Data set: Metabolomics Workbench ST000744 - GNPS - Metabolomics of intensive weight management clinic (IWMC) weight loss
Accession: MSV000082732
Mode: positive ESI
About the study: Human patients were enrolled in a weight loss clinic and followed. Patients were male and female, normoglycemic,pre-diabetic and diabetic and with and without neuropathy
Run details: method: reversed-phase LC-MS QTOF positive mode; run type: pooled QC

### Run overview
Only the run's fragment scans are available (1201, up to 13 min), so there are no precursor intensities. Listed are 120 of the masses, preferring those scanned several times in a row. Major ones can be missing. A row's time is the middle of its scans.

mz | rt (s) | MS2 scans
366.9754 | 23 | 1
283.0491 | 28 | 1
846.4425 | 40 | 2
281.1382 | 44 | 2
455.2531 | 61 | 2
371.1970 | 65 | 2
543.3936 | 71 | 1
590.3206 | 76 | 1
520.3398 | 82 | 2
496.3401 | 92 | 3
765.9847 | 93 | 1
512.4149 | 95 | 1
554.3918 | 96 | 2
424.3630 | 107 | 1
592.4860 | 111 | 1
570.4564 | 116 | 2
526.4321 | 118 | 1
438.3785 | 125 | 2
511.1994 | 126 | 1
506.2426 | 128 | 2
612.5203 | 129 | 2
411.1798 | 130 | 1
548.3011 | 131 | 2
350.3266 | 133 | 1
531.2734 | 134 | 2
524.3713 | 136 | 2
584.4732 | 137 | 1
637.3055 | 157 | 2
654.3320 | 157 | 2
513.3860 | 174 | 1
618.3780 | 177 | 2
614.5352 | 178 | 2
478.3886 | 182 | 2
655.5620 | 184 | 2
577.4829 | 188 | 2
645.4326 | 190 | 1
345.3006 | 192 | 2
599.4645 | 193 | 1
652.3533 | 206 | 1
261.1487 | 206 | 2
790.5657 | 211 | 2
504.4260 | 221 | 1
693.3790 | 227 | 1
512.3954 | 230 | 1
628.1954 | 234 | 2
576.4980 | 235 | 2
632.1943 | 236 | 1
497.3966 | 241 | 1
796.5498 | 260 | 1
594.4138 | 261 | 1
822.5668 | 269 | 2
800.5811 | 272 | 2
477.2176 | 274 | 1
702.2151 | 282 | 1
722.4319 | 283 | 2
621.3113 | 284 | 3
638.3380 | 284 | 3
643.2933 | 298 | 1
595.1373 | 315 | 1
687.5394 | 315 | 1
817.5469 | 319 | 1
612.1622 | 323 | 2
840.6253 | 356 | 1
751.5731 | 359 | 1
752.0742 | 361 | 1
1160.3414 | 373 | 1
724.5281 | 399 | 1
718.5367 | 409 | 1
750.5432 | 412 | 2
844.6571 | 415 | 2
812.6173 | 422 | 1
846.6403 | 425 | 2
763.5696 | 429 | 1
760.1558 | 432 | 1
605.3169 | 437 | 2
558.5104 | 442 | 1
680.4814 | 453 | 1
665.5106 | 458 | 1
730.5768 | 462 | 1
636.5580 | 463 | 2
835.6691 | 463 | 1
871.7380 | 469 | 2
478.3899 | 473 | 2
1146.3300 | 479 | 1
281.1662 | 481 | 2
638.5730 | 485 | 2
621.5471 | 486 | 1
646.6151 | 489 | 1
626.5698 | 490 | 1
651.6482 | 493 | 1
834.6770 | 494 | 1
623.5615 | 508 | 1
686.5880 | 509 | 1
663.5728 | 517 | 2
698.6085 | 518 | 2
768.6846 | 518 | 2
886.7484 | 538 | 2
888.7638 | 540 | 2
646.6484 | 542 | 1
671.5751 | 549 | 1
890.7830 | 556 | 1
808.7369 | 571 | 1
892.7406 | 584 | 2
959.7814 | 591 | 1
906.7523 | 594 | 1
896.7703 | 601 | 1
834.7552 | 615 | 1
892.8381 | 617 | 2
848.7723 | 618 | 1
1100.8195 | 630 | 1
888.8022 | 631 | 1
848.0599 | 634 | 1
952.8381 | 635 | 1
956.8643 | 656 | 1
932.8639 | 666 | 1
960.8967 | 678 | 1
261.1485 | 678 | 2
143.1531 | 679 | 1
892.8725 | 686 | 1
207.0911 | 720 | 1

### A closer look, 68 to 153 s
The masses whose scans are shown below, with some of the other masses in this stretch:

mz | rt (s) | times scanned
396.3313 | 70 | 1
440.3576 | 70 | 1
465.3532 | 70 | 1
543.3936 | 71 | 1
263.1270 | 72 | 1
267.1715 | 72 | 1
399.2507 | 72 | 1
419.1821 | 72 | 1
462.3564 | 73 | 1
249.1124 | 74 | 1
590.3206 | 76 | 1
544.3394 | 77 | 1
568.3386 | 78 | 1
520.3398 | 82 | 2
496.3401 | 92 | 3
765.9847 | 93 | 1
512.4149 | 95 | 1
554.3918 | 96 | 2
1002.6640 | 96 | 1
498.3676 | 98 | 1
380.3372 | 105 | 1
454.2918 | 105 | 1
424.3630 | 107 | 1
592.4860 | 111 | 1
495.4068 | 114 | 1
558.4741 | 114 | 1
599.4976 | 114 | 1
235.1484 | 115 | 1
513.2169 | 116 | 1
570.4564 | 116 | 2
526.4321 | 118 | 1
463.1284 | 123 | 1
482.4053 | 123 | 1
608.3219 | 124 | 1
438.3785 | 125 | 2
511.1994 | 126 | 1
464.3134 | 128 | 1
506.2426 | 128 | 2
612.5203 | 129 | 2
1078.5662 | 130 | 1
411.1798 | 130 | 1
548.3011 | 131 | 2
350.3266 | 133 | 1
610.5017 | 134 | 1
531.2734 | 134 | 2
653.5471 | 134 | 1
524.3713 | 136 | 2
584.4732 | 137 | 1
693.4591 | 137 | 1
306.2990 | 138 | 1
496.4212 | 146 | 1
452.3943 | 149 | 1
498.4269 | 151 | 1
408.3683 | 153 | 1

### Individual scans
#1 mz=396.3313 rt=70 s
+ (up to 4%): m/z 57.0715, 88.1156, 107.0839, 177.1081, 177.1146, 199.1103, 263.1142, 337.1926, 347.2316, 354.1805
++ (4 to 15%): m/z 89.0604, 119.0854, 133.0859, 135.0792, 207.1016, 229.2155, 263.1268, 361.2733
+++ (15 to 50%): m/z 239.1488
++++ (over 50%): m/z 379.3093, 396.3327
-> Composition C20H46NO6+; not identified further. This scan alone may not settle the call.

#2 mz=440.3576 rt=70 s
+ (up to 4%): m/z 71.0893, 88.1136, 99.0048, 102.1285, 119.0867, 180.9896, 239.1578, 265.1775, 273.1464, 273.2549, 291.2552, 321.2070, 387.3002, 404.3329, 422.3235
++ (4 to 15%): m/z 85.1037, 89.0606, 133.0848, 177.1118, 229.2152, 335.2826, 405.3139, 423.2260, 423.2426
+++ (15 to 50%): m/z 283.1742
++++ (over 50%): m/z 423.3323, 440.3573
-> Tentatively CCCCCCCCCCOCCOCCOCCOCCOCCOCCO or a related isomer (C22H46O7, [M+NH4]+). (p = 0.55).
Fragment ions:
- 89.0606: C4H9O2+
- 133.0848: C6H13O3+
- 177.1118: C8H17O4+
- 229.2152: C14H29O2+
- 283.1742: C12H27O7+
- 423.3323: C22H47O7+ (NH3 lost)
- 440.3573: C22H50NO7+ precursor

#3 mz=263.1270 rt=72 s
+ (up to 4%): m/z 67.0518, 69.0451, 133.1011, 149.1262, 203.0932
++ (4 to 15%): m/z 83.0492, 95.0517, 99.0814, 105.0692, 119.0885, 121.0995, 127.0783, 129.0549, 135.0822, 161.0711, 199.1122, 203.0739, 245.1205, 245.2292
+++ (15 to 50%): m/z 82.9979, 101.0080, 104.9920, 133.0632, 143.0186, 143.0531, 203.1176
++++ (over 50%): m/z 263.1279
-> Ion formula probably C15H19O4+. The call may need more than this one scan.

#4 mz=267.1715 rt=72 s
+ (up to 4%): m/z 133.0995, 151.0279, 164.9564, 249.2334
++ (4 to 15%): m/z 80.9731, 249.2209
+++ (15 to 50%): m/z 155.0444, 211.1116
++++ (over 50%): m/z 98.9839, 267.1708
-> Ion formula probably C12H28O4P+. This scan alone may not settle the call. (p = 0.64).
Fragment ions:
- 80.9731: H2O3P+
- 98.9839: H4O4P+
- 267.1708: C12H28O4P+ precursor
Possible structures for C12H27O4P [M+H]+ (probability):
- 0.42 Tributyl phosphate, CCCCOP(=O)(OCCCC)OCCCC
- 0.03 Triisobutyl phosphate, CC(C)COP(=O)(OCC(C)C)OCC(C)C
- 0.55 none of these

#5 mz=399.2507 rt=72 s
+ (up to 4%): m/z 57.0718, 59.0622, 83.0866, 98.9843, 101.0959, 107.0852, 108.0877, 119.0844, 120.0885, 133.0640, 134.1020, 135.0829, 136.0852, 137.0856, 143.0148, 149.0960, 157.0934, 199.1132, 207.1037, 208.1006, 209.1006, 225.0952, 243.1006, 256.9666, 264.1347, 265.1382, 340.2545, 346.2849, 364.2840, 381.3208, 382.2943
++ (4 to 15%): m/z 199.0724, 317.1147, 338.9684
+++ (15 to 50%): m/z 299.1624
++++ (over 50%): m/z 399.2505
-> [M+H]+ of C18H39O7P; probably Tri(butoxyethyl)phosphate, CCCCOCCOP(=O)(OCCOCCCC)OCCOCCCC or a near isomer. (p = 0.89).
Fragment ions:
- 98.9843: H4O4P+
- 101.0959: C6H13O+
- 107.0852: C8H11+
- 119.0844: C9H11+
- 133.0640: C9H9O+
- 199.0724: C6H16O5P+
- 243.1006: C8H20O6P+
- 299.1624: C12H28O6P+
- 399.2505: C18H40O7P+ precursor
Possible structures for C18H39O7P [M+H]+ (probability):
- 0.55 Tri(butoxyethyl)phosphate, CCCCOCCOP(=O)(OCCOCCCC)OCCOCCCC
- 0.12 tris[1-(2-methylpropoxy)ethyl] phosphate, CC(C)COC(C)OP(=O)(OC(C)OCC(C)C)OC(C)OCC(C)C
- 0.08 tris(1-propoxypropyl) phosphate, CCCOC(CC)OP(=O)(OC(CC)OCCC)OC(CC)OCCC
- 0.25 none of these

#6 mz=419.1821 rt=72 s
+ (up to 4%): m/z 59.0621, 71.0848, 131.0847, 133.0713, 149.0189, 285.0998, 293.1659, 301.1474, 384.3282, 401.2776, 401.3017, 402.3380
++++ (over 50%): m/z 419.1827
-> Ion formula probably C24H28NaO5+. Another ion of the same compound would help confirm this.

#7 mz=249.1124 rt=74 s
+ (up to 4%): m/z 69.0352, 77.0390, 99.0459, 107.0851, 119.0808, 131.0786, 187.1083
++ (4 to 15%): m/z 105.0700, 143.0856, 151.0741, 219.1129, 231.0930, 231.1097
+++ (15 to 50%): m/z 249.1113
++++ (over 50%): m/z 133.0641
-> Composition C14H17O4+; not identified further. (p = 1.00).
Fragment ions:
- 105.0700: C8H9+
- 133.0641: C9H9O+
- 143.0856: C11H11+
- 151.0741: C9H11O2+ (C5H6O2 lost)
- 249.1113: C14H17O4+ precursor

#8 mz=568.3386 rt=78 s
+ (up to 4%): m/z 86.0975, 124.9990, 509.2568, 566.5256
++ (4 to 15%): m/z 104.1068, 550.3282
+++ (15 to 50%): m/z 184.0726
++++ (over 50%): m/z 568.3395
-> lysophosphatidylcholine; LPC 22:6; C30H50NO7P; [M+H]+.
Fragment ions:
- 104.1068: C5H14NO+
- 124.9990: C2H6O4P+
- 184.0726: C5H15NO4P+
- 550.3282: C30H49NO6P+ (H2O lost)
- 568.3395: C30H51NO7P+ precursor

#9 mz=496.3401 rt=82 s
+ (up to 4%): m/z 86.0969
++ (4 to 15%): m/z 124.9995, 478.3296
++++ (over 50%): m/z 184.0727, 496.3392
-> Composition C24H51NO7P+; not identified further. (p = 0.99).
Fragment ions:
- 124.9995: C2H6O4P+
- 184.0727: C5H15NO4P+
- 478.3296: C24H49NO6P+ (H2O lost)
- 496.3392: C24H51NO7P+ precursor

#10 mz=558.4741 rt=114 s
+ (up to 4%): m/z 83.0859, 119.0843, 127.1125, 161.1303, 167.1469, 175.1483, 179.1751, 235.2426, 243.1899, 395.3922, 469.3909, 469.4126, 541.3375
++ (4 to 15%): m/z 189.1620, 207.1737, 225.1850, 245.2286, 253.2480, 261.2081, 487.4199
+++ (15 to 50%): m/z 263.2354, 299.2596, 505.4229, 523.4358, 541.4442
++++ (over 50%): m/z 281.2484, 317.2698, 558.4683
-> Ion formula probably C32H64NO6+. (p = 0.89).
Fragment ions:
- 207.1737: C14H23O+
- 225.1850: C14H25O2+
- 263.2354: C18H31O+
- 281.2484: C18H33O2+
- 317.2698: C18H37O4+
- 505.4229: C32H57O4+ (2 H2O + NH3 lost)
- 523.4358: C32H59O5+ (H2O + NH3 lost)
- 541.4442: C32H61O6+ (NH3 lost)
- 558.4683: C32H64NO6+ precursor

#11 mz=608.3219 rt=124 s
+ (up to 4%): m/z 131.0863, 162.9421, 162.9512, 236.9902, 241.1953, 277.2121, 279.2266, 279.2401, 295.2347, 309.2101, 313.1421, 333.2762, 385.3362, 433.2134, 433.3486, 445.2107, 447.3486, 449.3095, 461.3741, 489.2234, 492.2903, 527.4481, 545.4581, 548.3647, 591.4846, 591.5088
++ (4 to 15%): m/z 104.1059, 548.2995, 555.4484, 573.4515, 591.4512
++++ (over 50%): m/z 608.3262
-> Neutral losses: C2H4O2 to 548.2995. Low-mass fragments fit 104.1059 C5H14NO+. Possible markers: 104.1059 (choline).

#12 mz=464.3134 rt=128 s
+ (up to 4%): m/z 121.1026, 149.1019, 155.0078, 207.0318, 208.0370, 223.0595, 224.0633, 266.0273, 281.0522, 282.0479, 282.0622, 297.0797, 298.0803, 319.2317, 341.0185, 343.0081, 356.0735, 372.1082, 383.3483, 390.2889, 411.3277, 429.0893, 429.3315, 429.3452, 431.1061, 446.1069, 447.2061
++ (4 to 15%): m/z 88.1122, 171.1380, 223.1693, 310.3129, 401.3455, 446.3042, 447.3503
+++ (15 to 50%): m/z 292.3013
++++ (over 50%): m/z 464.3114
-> Probably LPE O-18:2, C23H46NO6P, as [M+H]+. (p = 0.78).
Fragment ions:
- 88.1122: C5H14N+
- 171.1380: C10H19O2+
- 208.0370: C6H11NO5P+
- 223.1693: C14H23O2+
- 292.3013: C20H38N+
- 446.3042: C23H45NO5P+ (H2O lost)
- 464.3114: C23H47NO6P+ precursor

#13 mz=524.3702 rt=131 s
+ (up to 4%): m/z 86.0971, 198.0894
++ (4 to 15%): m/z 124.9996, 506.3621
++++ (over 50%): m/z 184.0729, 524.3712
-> Composition C26H55NO7P+; not identified further. (p = 1.00). Class: Glycerophospholipids.
Fragment ions:
- 124.9996: C2H6O4P+
- 184.0729: C5H15NO4P+
- 506.3621: C26H53NO6P+ (H2O lost)
- 524.3712: C26H55NO7P+ precursor

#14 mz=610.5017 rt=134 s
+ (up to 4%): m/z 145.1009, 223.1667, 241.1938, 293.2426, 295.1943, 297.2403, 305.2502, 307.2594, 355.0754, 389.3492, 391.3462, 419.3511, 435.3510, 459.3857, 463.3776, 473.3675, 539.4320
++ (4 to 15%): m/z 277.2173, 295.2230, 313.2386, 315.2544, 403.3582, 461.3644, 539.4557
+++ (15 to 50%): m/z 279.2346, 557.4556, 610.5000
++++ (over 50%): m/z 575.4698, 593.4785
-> Likely formula C36H64O6 ([M+NH4]+, ion C36H68NO6+). (p = 0.97).
Fragment ions:
- 277.2173: C18H29O2+
- 313.2386: C18H33O4+
- 315.2544: C18H35O4+
- 403.3582: C27H47O2+
- 557.4556: C36H61O4+ (2 H2O + NH3 lost)
- 575.4698: C36H63O5+ (H2O + NH3 lost)
- 593.4785: C36H65O6+ (NH3 lost)
- 610.5000: C36H68NO6+ precursor

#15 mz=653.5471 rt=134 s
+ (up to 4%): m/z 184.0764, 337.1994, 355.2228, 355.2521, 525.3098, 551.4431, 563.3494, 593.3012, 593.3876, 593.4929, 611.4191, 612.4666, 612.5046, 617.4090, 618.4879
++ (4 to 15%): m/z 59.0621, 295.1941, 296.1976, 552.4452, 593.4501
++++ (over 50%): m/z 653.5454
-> Composition C38H73N2O6+; not identified further. Another ion of the same compound would help confirm this. (p = 0.93).
Fragment ions:
- 184.0764: C12H10NO+
- 295.1941: C20H25NO+•
- 296.1976: C17H28O4+•
- 337.1994: C19H29O5+
- 355.2228: C18H31N2O5+
- 551.4431: C32H59N2O5+
- 552.4452: C32H60N2O5+•
- 653.5454: C38H73N2O6+ precursor

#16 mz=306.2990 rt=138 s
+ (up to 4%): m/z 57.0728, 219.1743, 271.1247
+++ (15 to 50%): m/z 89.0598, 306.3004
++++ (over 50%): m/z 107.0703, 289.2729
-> Likely formula C17H36O3 ([M+NH4]+, ion C17H40NO3+). (p = 0.95).
Fragment ions:
- 107.0703: C4H11O3+
- 289.2729: C17H37O3+ (NH3 lost)
- 306.3004: C17H40NO3+ precursor
Possible structures for C17H36O3 [M+NH4]+ (probability):
- 0.44 2-(2-tridecoxyethoxy)ethanol, CCCCCCCCCCCCCOCCOCCO
- 0.03 2-[2-(11-methyldodecoxy)ethoxy]ethanol, CC(C)CCCCCCCCCCOCCOCCO
- 0.53 none of these

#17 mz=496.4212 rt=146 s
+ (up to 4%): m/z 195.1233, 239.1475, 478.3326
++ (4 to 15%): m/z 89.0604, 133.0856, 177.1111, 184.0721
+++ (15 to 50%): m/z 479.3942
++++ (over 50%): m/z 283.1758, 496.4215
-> Likely formula C26H54O7 ([M+NH4]+, ion C26H58NO7+). (p = 0.99). Class: Organooxygen compounds.
Fragment ions:
- 283.1758: C12H27O7+
- 479.3942: C26H55O7+ (NH3 lost)
- 496.4215: C26H58NO7+ precursor

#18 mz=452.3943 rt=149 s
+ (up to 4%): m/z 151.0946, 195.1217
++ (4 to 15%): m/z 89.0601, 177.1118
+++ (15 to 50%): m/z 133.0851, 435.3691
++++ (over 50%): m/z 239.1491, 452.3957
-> Likely formula C24H50O6 ([M+NH4]+, ion C24H54NO6+). (p = 0.98).
Fragment ions:
- 239.1491: C10H23O6+
- 435.3691: C24H51O6+ (NH3 lost)
- 452.3957: C24H54NO6+ precursor
Possible structures for C24H50O6 [M+NH4]+ (probability):
- 0.43 CCCCCCCCCCCCCCOCCOCCOCCOCCOCCO
- 0.05 CCCCCCCCCCCCC(C)OCCOCCOCCOCCOCCO (in silico)
- 0.52 none of these

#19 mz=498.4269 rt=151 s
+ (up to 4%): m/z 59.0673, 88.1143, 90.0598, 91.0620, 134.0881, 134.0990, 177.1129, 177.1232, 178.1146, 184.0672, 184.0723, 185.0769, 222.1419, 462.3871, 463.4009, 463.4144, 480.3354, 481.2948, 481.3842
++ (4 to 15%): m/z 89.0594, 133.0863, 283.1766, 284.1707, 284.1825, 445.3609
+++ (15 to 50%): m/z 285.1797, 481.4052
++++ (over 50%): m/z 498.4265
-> Low-mass fragments fit 133.0863 C6H13O3+, 89.0594 C4H9O2+. Possible markers: 133.0863 (polyethylene glycol unit), 89.0594 (polyethylene glycol unit).

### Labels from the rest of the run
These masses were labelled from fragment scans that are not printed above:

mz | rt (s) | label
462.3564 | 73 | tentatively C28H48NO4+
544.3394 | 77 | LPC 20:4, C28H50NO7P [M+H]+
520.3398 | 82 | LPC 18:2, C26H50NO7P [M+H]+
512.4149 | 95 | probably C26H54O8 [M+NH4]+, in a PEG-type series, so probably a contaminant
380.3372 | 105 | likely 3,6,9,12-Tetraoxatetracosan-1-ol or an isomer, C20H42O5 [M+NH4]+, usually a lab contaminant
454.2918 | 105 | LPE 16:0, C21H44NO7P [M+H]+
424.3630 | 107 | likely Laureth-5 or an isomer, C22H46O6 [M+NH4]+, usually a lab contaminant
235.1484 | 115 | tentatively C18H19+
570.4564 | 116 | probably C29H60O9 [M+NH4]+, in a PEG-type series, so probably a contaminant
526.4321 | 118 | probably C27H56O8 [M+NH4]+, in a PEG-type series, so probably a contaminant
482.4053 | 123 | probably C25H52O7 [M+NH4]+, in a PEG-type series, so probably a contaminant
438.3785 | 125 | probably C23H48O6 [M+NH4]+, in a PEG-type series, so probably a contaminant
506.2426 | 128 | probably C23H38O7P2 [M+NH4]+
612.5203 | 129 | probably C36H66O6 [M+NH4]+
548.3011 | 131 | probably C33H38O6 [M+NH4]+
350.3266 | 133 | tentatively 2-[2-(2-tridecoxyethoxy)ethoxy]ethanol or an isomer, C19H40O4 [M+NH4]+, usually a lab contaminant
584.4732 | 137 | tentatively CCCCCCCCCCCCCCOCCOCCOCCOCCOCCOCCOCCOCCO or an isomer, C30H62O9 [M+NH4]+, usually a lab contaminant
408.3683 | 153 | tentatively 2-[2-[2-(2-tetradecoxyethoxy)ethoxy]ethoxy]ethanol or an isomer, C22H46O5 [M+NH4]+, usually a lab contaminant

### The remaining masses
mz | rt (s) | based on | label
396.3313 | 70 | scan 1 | probably C20H46NO6+
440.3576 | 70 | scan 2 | tentatively CCCCCCCCCCOCCOCCOCCOCCOCCOCCO or an isomer, C22H46O7 [M+NH4]+, usually a lab contaminant
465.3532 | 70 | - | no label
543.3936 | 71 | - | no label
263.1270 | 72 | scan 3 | tentatively C15H19O4+
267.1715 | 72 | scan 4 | tentatively C12H28O4P+
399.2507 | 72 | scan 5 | likely Tri(butoxyethyl)phosphate or an isomer, C18H39O7P [M+H]+, usually a lab contaminant
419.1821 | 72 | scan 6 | tentatively C24H28NaO5+
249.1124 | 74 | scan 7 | C14H17O4+
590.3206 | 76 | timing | probably [M+Na]+ of the molecule that gives 568.3386 (LPC 22:6)
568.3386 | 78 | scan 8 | LPC 22:6, C30H50NO7P [M+H]+
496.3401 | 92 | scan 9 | C24H51NO7P+
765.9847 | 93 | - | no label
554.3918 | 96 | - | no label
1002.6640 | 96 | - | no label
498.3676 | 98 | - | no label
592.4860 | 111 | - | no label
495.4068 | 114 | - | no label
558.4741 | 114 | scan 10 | tentatively C32H64NO6+
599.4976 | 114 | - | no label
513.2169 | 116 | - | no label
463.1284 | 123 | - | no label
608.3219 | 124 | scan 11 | no label
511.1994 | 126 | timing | probably [M+Na]+ of the molecule that gives 506.2426 (C23H38O7P2)
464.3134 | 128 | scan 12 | likely LPE O-18:2, C23H46NO6P [M+H]+
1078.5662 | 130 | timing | probably [2M+NH4]+ of the molecule that gives 548.3011 (C33H38O6)
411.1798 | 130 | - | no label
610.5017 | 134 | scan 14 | probably C36H64O6 [M+NH4]+
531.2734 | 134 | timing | probably [M+H]+ of the molecule that gives 548.3011 (C33H38O6)
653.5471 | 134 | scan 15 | probably C38H73N2O6+
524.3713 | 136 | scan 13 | C26H55NO7P+
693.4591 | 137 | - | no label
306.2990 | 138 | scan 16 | probably C17H36O3 [M+NH4]+, in a PEG-type series, so probably a contaminant
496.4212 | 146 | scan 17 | probably C26H54O7 [M+NH4]+, in a PEG-type series, so probably a contaminant
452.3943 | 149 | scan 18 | probably C24H50O6 [M+NH4]+, in a PEG-type series, so probably a contaminant
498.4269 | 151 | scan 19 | no label

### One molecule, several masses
- At 78 s, 2 masses probably come from one molecule, LPC 22:6 (C30H50NO7P): 568.3386 [M+H]+ and 590.3206 [M+Na]+.
- At 128 s, 2 masses probably come from one molecule, C23H38O7P2: 506.2426 [M+NH4]+ and 511.1994 [M+Na]+.
- At 131 s, 3 masses probably come from one molecule, C33H38O6: 548.3011 [M+NH4]+, 531.2734 [M+H]+ and 1078.5662 [2M+NH4]+.